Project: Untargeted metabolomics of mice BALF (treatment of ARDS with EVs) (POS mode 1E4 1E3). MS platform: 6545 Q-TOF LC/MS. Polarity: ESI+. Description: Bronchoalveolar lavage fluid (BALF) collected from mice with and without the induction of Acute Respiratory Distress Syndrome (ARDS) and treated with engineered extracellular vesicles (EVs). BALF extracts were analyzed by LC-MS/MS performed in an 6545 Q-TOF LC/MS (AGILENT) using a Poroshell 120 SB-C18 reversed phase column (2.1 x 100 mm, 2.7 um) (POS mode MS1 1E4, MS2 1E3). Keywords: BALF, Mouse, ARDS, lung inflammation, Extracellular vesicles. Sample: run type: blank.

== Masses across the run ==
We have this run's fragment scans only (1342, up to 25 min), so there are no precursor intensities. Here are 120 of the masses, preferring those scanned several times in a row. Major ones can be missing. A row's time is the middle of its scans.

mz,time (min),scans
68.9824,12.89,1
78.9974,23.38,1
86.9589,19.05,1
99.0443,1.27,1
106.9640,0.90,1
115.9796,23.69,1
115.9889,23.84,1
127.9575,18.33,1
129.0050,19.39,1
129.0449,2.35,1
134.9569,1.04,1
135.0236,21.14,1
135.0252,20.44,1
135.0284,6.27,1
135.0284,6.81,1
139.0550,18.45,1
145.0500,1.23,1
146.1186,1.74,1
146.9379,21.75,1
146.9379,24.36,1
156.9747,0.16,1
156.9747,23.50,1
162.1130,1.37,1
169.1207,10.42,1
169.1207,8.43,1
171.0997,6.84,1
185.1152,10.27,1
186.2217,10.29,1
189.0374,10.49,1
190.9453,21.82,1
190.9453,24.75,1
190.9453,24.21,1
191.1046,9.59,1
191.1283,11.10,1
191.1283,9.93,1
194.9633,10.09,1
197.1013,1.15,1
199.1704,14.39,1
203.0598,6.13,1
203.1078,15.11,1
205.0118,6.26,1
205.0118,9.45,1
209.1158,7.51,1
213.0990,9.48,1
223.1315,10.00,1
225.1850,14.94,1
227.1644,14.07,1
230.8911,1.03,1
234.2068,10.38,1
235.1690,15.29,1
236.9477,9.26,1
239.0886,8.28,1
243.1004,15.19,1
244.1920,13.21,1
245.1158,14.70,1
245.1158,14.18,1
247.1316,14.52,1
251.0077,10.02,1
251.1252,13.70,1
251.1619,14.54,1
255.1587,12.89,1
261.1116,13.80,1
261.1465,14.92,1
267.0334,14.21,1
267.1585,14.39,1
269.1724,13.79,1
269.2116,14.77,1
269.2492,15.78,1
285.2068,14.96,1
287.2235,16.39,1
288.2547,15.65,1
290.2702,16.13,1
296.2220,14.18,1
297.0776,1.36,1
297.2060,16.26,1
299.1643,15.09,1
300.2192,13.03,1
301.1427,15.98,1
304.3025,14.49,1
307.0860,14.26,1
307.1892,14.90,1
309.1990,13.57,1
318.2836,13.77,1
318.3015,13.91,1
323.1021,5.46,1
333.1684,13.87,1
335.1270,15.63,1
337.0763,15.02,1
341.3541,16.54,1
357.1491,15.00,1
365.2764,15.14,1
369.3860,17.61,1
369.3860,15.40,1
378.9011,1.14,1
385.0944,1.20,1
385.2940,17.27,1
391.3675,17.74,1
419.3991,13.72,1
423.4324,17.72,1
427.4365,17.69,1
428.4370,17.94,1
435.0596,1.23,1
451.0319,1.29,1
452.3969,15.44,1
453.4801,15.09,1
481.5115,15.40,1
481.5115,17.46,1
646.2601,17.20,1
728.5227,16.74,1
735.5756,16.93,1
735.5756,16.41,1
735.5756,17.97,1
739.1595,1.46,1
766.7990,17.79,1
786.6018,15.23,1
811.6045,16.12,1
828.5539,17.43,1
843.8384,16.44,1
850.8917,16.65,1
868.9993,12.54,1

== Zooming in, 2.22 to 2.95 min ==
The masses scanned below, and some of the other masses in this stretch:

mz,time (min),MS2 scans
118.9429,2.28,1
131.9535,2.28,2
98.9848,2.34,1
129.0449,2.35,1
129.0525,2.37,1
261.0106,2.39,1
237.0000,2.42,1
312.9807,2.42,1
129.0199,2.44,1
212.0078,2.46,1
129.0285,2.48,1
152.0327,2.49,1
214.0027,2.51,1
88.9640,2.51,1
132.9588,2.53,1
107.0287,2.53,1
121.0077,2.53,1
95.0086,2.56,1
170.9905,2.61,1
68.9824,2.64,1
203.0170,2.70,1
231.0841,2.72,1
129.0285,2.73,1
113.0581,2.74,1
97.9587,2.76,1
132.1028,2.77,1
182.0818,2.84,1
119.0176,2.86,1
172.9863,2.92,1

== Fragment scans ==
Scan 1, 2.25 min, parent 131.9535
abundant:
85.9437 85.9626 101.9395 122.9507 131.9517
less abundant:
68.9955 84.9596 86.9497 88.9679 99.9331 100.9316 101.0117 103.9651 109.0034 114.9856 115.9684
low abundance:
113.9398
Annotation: Likely inorganic or metal-containing ion. This scan alone may not settle the call. Estimated probability 0.78.

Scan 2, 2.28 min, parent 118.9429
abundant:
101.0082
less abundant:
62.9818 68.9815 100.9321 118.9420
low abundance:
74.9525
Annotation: Likely inorganic or metal-containing ion. Estimated probability 0.80.

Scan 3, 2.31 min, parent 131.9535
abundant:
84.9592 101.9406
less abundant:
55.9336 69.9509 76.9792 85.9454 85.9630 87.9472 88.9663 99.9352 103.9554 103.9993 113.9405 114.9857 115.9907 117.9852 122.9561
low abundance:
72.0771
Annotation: Likely inorganic or metal-containing ion. Estimated probability 0.80.

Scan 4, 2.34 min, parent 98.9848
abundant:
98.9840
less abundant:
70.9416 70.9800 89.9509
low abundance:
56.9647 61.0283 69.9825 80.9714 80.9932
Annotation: Likely inorganic or metal-containing ion. Estimated probability 0.80.

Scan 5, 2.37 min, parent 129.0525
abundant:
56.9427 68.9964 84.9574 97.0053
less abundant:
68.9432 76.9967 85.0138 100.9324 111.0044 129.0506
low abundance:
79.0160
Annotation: Best ion formula, uncertain: C4H10NaO3+. This ion alone may not settle the call. Some main peaks are unassigned, so the spectrum may be mixed.

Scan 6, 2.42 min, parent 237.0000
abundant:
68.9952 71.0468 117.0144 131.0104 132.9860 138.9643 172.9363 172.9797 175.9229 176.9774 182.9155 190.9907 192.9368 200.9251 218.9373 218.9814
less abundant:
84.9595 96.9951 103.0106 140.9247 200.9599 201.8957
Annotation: Likely inorganic or metal-containing ion. This scan alone may not settle the call. Estimated probability 0.73.

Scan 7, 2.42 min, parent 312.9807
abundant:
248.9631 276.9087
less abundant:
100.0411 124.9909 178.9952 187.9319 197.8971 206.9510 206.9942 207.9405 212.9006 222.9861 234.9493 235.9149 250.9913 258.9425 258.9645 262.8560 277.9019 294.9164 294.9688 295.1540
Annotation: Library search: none. No formula scored well. Mass differences fit H2O to 294.9688, CH2O2 + H2O to 248.9631.

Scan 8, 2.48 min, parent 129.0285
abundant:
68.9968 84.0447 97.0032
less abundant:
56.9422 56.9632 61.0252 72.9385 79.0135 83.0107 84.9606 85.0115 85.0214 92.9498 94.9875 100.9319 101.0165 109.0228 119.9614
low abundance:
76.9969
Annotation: Likely inorganic or metal-containing ion. This scan alone may not settle the call. Estimated probability 0.77.

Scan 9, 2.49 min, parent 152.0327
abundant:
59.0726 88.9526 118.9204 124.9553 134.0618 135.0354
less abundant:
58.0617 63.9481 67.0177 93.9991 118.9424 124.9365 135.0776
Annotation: Best ion formula, uncertain: C5H7NNaO3+. This ion alone may not settle the call. Some main peaks are unassigned, so the spectrum may be mixed.

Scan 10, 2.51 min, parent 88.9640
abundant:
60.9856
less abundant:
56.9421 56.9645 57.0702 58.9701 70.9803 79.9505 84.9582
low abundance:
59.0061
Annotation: Likely inorganic or metal-containing ion. Estimated probability 0.80.

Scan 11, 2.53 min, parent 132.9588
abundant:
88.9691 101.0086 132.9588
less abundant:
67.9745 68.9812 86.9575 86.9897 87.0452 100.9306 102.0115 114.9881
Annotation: Likely inorganic or metal-containing ion. This scan alone may not settle the call. Estimated probability 0.78.

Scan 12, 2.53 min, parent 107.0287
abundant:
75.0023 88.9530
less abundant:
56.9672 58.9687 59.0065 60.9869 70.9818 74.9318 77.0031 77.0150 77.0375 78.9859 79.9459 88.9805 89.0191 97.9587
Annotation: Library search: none. No formula scored well. Mass differences fit CH4O to 75.0023, C2H6O to 60.9869.

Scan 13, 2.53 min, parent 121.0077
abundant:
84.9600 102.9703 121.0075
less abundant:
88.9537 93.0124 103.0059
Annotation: Likely inorganic or metal-containing ion. Estimated probability 0.80.

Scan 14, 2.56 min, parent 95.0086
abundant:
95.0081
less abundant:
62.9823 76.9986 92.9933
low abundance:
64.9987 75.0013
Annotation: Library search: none. No formula scored well. Mass differences fit H2O to 76.9986, HF to 75.0013, CH2O to 64.9987, CH4O to 62.9823.

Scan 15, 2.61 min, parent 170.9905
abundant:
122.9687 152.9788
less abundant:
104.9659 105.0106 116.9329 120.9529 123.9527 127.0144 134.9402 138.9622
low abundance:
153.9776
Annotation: Likely inorganic or metal-containing ion. Estimated probability 0.80.

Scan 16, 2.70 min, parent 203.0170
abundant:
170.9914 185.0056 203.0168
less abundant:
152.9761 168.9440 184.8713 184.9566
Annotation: Best ion formula, uncertain: C5H8NaO7+. This spectrum alone may not be enough to confirm it. Estimated probability 0.69.
Annotated peaks: 170.9914: C4H4NaO6+ loss of CH4O | 185.0056: C5H6NaO6+ loss of H2O | 203.0168: C5H8NaO7+ precursor
Chance of each structure for C5H8O7 [M+Na]+: COC(O)(C(=O)O)C(O)C(=O)O (in silico): 0.08 | COC(=O)C(O)C(O)(O)C(=O)O (in silico): 0.04 | other: 0.88

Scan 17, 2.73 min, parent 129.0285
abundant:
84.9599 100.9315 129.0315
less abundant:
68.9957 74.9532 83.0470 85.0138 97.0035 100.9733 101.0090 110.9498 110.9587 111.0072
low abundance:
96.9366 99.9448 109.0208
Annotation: Likely inorganic or metal-containing ion. Estimated probability 0.80.

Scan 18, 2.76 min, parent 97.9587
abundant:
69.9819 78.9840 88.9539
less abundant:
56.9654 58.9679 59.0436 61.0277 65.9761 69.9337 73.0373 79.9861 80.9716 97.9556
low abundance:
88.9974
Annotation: Likely inorganic or metal-containing ion. Estimated probability 0.80.

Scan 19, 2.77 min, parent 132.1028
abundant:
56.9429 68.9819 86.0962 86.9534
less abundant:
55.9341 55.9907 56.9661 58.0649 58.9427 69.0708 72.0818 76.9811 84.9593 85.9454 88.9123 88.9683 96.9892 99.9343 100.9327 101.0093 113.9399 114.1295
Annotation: Ion C6H14NO2+, likely [M+H]+ of C6H13NO2; structure open. Some main peaks are unassigned, so the spectrum may be mixed.

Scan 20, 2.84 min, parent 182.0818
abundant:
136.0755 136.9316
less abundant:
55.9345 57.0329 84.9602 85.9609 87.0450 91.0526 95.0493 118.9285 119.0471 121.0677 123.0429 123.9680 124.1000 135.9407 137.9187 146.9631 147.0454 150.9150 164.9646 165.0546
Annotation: Ion C9H12NO3+, likely [M+H]+ of C9H11NO3; structure open. Estimated probability 0.97.
Annotated peaks: 57.0329: C3H5O+ | 87.0450: C4H7O2+ loss of C5H5NO | 91.0526: C7H7+ loss of C2H5NO3 | 95.0493: C6H7O+ loss of C3H5NO2 | 123.0429: C7H7O2+ loss of C2H5NO | 136.0755: C8H10NO+ loss of CH2O2 | 147.0454: C9H7O2+ loss of H2O + NH3 | 165.0546: C9H9O3+ loss of NH3
Chance of each structure for C9H11NO3 [M+H]+: Tyrosine, NC(Cc1ccc(O)cc1)C(=O)O: 0.34 | o-Tyrosine, NC(Cc1ccccc1O)C(=O)O: 0.09 | 3-Hydroxyphenylalanine, NC(Cc1cccc(O)c1)C(=O)O: 0.05 | other: 0.52

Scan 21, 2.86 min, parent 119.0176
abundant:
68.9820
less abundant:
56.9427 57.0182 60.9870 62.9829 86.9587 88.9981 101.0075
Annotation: Likely inorganic or metal-containing ion. Estimated probability 0.80.

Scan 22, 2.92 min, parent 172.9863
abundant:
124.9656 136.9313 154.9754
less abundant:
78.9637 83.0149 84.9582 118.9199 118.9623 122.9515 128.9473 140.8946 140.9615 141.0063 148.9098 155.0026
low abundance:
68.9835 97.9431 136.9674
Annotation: Likely inorganic or metal-containing ion. Estimated probability 0.80.

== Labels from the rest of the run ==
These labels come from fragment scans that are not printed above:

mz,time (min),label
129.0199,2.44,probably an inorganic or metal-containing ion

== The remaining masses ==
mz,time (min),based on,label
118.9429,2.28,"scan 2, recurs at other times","probably an inorganic or metal-containing ion (perhaps background, or a peak's tail)"
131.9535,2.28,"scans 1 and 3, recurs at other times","probably an inorganic or metal-containing ion (perhaps background, or a peak's tail)"
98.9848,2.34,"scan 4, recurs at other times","probably an inorganic or metal-containing ion (perhaps background, or a peak's tail)"
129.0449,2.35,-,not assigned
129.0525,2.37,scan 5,tentatively C4H10NaO3+ (the spectrum may be mixed)
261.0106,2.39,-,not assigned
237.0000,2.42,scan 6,probably an inorganic or metal-containing ion
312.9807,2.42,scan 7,not assigned
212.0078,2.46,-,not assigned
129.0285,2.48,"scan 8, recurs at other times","probably an inorganic or metal-containing ion (perhaps background, or a peak's tail)"
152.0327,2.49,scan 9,tentatively C5H7NNaO3+ (the spectrum may be mixed)
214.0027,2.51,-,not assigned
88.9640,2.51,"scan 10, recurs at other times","probably an inorganic or metal-containing ion (perhaps background, or a peak's tail)"
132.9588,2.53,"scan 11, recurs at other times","probably an inorganic or metal-containing ion (perhaps background, or a peak's tail)"
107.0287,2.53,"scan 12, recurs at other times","not assigned (perhaps background, or a peak's tail)"
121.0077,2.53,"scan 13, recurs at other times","probably an inorganic or metal-containing ion (perhaps background, or a peak's tail)"
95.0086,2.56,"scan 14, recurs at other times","not assigned (perhaps background, or a peak's tail)"
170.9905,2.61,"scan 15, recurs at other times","probably an inorganic or metal-containing ion (perhaps background, or a peak's tail)"
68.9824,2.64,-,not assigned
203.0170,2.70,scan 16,tentatively C5H8NaO7+
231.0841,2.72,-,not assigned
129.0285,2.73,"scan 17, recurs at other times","probably an inorganic or metal-containing ion (perhaps background, or a peak's tail)"
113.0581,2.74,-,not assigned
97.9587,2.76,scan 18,probably an inorganic or metal-containing ion
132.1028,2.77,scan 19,probably C6H13NO2 [M+H]+ (the spectrum may be mixed)
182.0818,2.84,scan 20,probably C9H11NO3 [M+H]+
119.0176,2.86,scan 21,probably an inorganic or metal-containing ion
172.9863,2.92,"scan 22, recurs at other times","probably an inorganic or metal-containing ion (perhaps background, or a peak's tail)"